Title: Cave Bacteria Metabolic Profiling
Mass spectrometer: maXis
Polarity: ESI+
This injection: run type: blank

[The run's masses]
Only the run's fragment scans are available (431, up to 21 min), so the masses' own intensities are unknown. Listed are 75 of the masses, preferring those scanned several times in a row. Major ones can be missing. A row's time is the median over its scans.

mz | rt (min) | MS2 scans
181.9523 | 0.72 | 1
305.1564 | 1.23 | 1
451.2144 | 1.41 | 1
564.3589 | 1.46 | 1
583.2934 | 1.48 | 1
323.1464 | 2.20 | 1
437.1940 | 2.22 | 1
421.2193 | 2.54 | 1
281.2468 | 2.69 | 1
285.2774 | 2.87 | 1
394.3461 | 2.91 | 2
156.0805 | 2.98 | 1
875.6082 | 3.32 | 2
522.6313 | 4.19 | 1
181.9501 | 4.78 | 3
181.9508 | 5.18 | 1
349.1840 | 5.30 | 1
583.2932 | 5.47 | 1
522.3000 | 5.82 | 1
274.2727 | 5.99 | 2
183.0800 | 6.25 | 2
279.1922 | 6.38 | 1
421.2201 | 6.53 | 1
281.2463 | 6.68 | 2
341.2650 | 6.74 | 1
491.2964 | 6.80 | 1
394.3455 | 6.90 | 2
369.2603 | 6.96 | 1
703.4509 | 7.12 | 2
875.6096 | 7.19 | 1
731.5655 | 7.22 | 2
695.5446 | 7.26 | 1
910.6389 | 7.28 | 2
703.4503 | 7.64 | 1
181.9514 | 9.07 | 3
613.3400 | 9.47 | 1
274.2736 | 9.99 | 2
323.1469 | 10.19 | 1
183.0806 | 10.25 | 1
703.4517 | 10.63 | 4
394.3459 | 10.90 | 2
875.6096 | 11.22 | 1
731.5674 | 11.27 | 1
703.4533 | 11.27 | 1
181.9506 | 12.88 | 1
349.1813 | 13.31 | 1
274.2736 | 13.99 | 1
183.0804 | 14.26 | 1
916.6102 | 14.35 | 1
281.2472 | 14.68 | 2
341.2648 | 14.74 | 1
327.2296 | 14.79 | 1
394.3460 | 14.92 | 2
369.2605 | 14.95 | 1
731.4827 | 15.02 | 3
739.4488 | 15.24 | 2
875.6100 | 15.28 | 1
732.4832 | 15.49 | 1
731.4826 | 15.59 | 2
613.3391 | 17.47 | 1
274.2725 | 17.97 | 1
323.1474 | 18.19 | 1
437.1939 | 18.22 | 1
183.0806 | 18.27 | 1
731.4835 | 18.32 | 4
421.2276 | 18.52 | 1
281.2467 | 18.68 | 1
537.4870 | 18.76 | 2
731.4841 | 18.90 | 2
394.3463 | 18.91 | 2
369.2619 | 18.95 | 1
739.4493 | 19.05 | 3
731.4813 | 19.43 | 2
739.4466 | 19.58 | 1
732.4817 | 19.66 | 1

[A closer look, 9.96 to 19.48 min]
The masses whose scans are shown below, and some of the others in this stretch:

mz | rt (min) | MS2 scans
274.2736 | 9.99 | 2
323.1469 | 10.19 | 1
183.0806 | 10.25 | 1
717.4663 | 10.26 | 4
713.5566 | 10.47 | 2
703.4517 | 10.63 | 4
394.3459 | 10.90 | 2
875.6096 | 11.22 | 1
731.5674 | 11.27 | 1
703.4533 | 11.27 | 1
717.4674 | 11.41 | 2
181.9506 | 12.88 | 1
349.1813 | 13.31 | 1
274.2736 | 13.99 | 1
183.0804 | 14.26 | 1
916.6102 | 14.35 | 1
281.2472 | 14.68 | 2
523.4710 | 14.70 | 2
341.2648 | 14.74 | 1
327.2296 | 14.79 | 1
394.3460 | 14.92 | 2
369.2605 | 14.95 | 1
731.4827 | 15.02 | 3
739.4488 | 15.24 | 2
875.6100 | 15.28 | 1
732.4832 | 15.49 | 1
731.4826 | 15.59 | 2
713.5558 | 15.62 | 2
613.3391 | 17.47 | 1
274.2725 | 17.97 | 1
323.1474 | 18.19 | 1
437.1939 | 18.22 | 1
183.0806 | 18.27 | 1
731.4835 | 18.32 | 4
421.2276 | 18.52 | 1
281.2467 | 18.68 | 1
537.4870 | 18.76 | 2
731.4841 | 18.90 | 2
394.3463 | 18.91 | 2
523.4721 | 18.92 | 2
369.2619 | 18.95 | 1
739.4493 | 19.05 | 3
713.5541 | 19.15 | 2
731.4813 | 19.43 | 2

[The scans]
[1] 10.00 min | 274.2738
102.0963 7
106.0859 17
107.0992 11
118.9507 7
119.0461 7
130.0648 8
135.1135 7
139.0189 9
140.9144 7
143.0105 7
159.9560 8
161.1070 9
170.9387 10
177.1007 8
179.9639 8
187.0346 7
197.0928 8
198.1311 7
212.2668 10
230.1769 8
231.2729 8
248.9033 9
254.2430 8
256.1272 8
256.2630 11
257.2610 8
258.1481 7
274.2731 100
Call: Ion formula probably C16H36NO2+.

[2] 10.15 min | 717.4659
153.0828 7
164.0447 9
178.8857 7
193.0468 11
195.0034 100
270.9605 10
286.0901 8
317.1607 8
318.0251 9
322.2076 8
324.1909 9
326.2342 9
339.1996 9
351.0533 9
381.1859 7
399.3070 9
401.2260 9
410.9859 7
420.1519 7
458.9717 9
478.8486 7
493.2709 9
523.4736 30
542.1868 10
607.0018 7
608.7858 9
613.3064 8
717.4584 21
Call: Ion formula probably C36H71NaO10P+.
Peaks: 401.2260: C17H38O8P+

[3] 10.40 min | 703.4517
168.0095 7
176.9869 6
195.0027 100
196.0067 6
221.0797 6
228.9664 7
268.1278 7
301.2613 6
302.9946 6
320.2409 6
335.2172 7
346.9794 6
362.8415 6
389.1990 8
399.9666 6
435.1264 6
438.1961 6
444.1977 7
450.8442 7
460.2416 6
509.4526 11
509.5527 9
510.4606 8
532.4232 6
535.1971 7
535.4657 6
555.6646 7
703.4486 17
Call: Ion formula probably C35H69NaO10P+.
Peaks: 195.0027: C3H9NaO6P+ | 703.4486: precursor

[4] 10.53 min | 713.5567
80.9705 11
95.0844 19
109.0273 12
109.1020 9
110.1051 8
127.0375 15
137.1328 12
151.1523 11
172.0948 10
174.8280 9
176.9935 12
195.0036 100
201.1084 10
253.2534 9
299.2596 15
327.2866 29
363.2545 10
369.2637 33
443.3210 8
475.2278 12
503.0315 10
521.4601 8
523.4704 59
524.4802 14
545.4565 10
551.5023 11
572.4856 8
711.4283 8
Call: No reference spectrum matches. Formula: undetermined. Precursor loses C6H10O5 to 551.5023. By mass alone: 109.1020 C8H13+.

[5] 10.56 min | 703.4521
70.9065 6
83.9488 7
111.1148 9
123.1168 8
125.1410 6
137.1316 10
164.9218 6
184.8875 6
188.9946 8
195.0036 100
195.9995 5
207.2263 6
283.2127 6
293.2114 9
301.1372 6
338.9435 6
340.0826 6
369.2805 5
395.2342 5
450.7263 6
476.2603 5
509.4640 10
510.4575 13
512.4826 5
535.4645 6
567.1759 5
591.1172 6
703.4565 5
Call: Ion formula probably C35H69NaO10P+.
Peaks: 123.1168: C9H15+ | 395.2342: C20H37NaO4P+ | 703.4565: precursor

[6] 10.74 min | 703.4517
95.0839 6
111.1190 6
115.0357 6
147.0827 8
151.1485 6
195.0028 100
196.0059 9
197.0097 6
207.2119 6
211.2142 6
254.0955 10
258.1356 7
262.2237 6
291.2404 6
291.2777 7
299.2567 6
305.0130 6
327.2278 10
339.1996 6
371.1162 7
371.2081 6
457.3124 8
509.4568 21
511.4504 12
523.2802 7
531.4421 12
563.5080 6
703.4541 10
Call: Ion formula probably C35H69NaO10P+.
Peaks: 115.0357: C3H8NaO3+ | 151.1485: C11H19+ | 195.0028: C3H9NaO6P+ | 207.2119: C15H27+ | 299.2567: C18H35O3+ | 563.5080: C34H68NaO4+ (CHO6P lost) | 703.4541: precursor

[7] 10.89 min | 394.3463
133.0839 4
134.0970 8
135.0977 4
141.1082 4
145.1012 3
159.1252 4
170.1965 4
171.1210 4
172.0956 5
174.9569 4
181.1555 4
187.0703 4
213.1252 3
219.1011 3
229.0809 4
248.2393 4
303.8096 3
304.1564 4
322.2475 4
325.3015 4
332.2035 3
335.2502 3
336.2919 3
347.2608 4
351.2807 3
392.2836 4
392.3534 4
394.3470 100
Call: Ion formula probably C28H44N+. A better scan would help confirm this.

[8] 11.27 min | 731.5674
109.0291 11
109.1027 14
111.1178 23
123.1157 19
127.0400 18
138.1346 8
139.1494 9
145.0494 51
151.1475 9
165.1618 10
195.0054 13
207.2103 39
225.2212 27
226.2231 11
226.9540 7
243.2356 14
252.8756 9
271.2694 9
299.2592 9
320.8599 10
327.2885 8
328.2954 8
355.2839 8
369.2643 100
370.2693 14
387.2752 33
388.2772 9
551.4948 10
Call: Ion formula probably C41H79O10+.
Peaks: 109.0291: C6H5O2+ | 109.1027: C8H13+ | 111.1178: C8H15+ | 123.1157: C9H15+ | 127.0400: C6H7O3+ | 139.1494: C10H19+ | 145.0494: C6H9O4+ | 151.1475: C11H19+ | 207.2103: C15H27+ | 225.2212: C15H29O+ | 299.2592: C18H35O3+ | 327.2885: C20H39O3+ | 355.2839: C21H39O4+ | 369.2643: C21H37O5+ | 387.2752: C21H39O6+

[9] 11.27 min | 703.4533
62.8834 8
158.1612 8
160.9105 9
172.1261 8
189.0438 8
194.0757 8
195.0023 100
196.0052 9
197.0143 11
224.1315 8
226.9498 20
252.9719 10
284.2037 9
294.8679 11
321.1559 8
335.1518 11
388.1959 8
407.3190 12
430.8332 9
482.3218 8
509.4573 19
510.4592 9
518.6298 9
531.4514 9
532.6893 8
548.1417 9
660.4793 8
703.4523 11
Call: Ion formula probably C35H69NaO10P+.
Peaks: 195.0023: C3H9NaO6P+ | 407.3190: C25H43O4+ | 531.4514: C31H64O4P+ (C4H5NaO6 lost) | 703.4523: precursor

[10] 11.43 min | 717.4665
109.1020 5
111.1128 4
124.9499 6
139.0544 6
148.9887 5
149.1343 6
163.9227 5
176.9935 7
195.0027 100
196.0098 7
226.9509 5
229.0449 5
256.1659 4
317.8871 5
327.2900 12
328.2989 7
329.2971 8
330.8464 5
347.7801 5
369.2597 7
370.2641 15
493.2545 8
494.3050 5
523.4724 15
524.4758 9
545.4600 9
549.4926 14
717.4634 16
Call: Ion formula probably C36H71NaO10P+.
Peaks: 109.1020: C8H13+ | 139.0544: C11H7+ | 149.1343: C11H17+ | 195.0027: C3H9NaO6P+ | 327.2900: C20H39O3+ | 549.4926: C35H65O4+ | 717.4634: precursor

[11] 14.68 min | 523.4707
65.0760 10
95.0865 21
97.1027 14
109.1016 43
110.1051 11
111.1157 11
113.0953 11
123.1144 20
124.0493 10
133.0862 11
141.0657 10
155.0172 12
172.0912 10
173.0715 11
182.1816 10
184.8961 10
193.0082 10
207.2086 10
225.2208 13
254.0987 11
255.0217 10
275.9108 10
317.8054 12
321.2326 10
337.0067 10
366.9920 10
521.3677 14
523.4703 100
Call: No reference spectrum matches. Formula: undetermined. By mass alone: 111.1157 C8H15+, 97.1027 C7H13+, 95.0865 C7H11+.

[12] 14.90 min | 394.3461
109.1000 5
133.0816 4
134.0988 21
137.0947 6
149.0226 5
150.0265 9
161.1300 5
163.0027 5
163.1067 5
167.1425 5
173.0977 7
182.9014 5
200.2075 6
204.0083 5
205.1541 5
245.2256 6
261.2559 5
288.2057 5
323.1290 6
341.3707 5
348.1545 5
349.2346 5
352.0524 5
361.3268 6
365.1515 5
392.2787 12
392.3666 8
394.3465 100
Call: Ion formula probably C28H44N+. A better scan would help confirm this.

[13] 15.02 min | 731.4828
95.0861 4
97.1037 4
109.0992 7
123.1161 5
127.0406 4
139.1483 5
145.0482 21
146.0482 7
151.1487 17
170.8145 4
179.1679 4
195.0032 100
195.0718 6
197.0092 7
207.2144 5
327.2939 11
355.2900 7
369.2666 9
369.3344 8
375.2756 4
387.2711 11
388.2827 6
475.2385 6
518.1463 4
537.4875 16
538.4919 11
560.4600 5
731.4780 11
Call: Ion C37H73NaO10P+, likely [M+Na]+ of C37H73O10P; structure open. Class: Glycerophospholipids.
Peaks: 95.0861: C7H11+ | 139.1483: C10H19+ | 151.1487: C11H19+ | 369.3344: C23H45O3+ | 475.2385: C21H41NaO8P+ | 731.4780: precursor

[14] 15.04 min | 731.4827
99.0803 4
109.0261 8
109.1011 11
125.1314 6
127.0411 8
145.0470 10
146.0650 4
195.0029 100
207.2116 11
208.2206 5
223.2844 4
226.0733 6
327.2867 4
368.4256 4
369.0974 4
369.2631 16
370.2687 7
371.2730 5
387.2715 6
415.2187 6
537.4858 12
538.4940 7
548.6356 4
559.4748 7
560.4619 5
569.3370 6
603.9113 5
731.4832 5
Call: Ion formula probably C37H73NaO10P+.
Peaks: 99.0803: C6H11O+ | 109.0261: C4H6NaO2+ | 109.1011: C8H13+ | 125.1314: C9H17+ | 145.0470: C4H10NaO4+ | 195.0029: C3H9NaO6P+ | 207.2116: C15H27+ | 327.2867: C20H39O3+ | 415.2187: C19H37NaO6P+ | 569.3370: C25H55NaO10P+ (C12H18 lost) | 731.4832: precursor

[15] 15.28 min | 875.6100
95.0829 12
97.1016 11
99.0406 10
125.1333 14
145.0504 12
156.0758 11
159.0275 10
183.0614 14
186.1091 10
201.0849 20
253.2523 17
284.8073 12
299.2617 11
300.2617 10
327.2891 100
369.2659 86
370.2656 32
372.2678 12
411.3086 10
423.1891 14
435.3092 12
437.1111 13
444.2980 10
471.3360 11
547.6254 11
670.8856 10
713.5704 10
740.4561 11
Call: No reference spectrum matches. Formula: undetermined. By mass alone: 125.1333 C9H17+, 97.1016 C7H13+.

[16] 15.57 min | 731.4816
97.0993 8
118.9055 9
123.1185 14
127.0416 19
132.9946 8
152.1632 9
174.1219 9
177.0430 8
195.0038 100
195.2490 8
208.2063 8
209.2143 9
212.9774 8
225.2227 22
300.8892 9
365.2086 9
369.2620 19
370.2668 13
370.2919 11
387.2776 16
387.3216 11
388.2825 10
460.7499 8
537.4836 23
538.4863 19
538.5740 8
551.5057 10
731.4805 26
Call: Ion formula probably C37H73NaO10P+.
Peaks: 123.1185: C9H15+ | 225.2227: C15H29O+ | 731.4805: precursor

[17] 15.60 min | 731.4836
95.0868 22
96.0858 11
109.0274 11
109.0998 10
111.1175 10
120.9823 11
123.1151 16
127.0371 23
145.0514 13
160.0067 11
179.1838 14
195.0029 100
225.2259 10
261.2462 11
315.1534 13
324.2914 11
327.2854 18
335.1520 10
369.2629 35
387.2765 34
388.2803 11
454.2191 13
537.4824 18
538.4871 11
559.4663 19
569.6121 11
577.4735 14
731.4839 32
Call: Ion formula probably C37H73NaO10P+.
Peaks: 95.0868: C7H11+ | 111.1175: C8H15+ | 127.0371: C4H8NaO3+ | 145.0514: C6H9O4+ | 195.0029: C3H9NaO6P+ | 731.4839: precursor

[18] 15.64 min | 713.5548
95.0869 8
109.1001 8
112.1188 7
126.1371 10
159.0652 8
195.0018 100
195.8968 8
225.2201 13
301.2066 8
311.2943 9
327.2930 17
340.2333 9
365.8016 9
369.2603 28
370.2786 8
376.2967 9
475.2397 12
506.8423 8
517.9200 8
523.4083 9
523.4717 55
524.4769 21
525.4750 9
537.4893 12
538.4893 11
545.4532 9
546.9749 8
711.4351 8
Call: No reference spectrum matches. Formula: undetermined. By mass alone: 95.0869 C7H11+.

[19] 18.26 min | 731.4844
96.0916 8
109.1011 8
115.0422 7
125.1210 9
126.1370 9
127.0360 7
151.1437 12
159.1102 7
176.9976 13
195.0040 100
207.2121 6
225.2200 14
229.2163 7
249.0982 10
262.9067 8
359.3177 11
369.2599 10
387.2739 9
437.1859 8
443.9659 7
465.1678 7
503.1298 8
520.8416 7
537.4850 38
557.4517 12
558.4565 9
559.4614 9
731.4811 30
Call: Ion C37H73NaO10P+, likely [M+Na]+ of C37H73O10P; structure open. Class: Glycerophospholipids.
Peaks: 109.1011: C8H13+ | 127.0360: C4H8NaO3+ | 207.2121: C15H27+ | 225.2200: C15H29O+ | 229.2163: C14H29O2+ | 249.0982: C10H17O7+ | 359.3177: C21H43O4+ | 731.4811: precursor

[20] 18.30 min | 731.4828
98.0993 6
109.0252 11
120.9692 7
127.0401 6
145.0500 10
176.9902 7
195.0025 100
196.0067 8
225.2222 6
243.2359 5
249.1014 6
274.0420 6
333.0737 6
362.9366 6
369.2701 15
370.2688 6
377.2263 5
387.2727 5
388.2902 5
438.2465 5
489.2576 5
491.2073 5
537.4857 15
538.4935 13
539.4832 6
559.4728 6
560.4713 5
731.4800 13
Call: Ion C37H73NaO10P+, likely [M+Na]+ of C37H73O10P; structure open. Class: Glycerophospholipids.
Peaks: 109.0252: C4H6NaO2+ | 120.9692: C2H2O4P+ | 127.0401: C6H7O3+ | 145.0500: C6H9O4+ | 195.0025: C3H9NaO6P+ | 225.2222: C15H29O+ | 489.2576: C22H43NaO8P+ | 491.2073: C20H37NaO10P+ | 731.4800: precursor

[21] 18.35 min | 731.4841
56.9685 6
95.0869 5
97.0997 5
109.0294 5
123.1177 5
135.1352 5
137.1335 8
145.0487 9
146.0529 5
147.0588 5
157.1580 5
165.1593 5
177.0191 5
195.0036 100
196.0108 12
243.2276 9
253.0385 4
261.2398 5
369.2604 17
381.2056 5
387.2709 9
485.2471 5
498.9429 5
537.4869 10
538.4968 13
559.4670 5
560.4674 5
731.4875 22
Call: Ion C37H73NaO10P+, likely [M+Na]+ of C37H73O10P; structure open.
Peaks: 95.0869: C7H11+ | 97.0997: C7H13+ | 109.0294: C6H5O2+ | 123.1177: C9H15+ | 137.1335: C10H17+ | 157.1580: C10H21O+ | 177.0191: C9H5O4+ | 261.2398: C15H33O3+ | 731.4875: precursor

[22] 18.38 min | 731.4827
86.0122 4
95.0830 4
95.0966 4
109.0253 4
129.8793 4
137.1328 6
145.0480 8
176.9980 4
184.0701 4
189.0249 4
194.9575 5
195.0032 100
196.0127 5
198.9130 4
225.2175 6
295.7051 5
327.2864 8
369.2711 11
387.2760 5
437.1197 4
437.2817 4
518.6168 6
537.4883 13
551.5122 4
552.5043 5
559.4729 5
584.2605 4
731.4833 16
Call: Ion C37H73NaO10P+, likely [M+Na]+ of C37H73O10P; structure open.
Peaks: 137.1328: C10H17+ | 327.2864: C20H39O3+ | 731.4833: precursor

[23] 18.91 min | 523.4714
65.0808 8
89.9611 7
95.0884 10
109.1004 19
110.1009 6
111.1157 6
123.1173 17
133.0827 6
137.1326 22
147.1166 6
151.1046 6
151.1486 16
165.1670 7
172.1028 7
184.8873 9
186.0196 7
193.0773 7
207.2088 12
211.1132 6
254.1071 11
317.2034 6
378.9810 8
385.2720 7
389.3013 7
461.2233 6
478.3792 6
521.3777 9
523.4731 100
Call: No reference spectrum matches. Formula: undetermined. By mass alone: 111.1157 C8H15+.

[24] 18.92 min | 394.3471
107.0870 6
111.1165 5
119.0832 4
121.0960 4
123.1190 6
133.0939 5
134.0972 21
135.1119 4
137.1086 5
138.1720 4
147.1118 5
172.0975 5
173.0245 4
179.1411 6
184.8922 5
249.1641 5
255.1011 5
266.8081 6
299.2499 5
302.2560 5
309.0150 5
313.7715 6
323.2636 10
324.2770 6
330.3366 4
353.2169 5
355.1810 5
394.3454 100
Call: [M+H]+ of C28H43N, probably DODPA, CC(C)(C)CC(C)(C)c1ccc(Nc2ccc(C(C)(C)CC(C)(C)C)cc2)cc1.

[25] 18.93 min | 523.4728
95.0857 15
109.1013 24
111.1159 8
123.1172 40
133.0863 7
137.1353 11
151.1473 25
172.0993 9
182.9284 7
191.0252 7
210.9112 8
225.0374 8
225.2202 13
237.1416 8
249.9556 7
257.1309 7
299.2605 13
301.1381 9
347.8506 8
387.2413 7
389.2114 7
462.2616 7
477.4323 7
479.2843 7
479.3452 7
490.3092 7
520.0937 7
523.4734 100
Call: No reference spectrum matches. Ranked ion formulas (unconfirmed): C33H63O4+ 0.58. The first would be C33H62O4 as [M+H]+. If C33H63O4+: fragment formulas: 477.4323 C31H57O3+, 299.2605 C18H35O3+, 225.2202 C15H29O+, 151.1473 C11H19+, 123.1172 C9H15+, 111.1159 C8H15+, 109.1013 C8H13+, 95.0857 C7H11+. Precursor loses C2H6O to 477.4323.

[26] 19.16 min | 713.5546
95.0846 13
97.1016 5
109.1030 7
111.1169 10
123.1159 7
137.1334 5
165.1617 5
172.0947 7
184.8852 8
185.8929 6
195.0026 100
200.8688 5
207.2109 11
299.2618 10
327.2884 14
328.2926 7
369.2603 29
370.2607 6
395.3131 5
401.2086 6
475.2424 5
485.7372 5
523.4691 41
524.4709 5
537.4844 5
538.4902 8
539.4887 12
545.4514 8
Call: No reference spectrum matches. Formula: undetermined. By mass alone: 137.1334 C10H17+, 111.1169 C8H15+, 109.1030 C8H13+, 97.1016 C7H13+.

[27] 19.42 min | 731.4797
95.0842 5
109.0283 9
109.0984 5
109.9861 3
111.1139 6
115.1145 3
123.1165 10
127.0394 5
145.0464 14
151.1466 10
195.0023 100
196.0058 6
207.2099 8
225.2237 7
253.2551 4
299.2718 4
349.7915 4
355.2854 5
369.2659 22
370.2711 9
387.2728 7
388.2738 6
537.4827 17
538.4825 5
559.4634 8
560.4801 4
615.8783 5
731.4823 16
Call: Ion formula probably C37H73NaO10P+.
Peaks: 109.0283: C6H5O2+ | 123.1165: C9H15+ | 127.0394: C6H7O3+ | 145.0464: C4H10NaO4+ | 195.0023: C3H9NaO6P+ | 225.2237: C15H29O+ | 731.4823: precursor

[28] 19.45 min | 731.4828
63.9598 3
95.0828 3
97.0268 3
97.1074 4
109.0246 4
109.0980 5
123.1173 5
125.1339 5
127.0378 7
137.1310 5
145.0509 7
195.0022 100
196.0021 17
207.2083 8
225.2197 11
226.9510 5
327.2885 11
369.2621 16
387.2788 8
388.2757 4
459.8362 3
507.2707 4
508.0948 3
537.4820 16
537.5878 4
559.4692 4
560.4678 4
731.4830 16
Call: Ion C37H73NaO10P+, likely [M+Na]+ of C37H73O10P; structure open. Class: Glycerophospholipids.
Peaks: 109.0246: C4H6NaO2+ | 123.1173: C9H15+ | 125.1339: C9H17+ | 145.0509: C6H9O4+ | 195.0022: C3H9NaO6P+ | 225.2197: C15H29O+ | 327.2885: C20H39O3+ | 731.4830: precursor

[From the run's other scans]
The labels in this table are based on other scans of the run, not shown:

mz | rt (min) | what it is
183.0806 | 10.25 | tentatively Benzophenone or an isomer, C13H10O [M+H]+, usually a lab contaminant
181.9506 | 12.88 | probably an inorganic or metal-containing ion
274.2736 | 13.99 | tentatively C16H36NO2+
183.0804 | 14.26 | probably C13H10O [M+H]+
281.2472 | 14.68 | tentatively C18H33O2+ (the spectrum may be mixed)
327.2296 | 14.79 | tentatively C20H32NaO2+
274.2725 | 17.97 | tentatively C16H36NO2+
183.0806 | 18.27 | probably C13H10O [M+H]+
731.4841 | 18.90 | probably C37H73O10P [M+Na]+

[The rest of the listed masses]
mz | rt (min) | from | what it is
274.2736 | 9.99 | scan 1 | tentatively C16H36NO2+
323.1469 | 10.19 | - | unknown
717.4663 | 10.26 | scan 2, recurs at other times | tentatively C36H71NaO10P+ (perhaps background, or a peak's tail)
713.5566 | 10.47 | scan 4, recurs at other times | unknown (perhaps background, or a peak's tail)
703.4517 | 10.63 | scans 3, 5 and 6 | tentatively C35H69NaO10P+
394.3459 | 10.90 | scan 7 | tentatively C28H44N+
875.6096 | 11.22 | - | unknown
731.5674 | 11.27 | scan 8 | tentatively C41H79O10+
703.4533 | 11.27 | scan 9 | tentatively C35H69NaO10P+
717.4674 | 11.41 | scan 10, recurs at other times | tentatively C36H71NaO10P+ (perhaps background, or a peak's tail)
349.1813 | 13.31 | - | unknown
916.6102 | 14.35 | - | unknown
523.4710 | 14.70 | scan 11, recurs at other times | unknown (perhaps background, or a peak's tail)
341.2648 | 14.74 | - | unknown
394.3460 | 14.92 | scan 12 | tentatively C28H44N+
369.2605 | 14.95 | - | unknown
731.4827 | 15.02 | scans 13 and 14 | probably C37H73O10P [M+Na]+
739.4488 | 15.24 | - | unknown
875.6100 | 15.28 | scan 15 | unknown
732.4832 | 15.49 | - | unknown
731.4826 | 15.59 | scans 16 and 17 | tentatively C37H73NaO10P+
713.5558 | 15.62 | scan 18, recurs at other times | unknown (perhaps background, or a peak's tail)
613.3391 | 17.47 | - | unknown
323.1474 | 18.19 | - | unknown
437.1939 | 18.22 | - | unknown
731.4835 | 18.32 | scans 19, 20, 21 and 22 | probably C37H73O10P [M+Na]+
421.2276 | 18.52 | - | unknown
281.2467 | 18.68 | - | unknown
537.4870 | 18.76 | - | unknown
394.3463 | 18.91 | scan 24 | likely DODPA, C28H43N [M+H]+, usually a lab contaminant
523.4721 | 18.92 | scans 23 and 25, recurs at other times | unknown (perhaps background, or a peak's tail)
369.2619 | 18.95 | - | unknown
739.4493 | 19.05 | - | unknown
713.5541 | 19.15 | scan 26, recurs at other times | unknown (perhaps background, or a peak's tail)
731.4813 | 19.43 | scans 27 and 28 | probably C37H73O10P [M+Na]+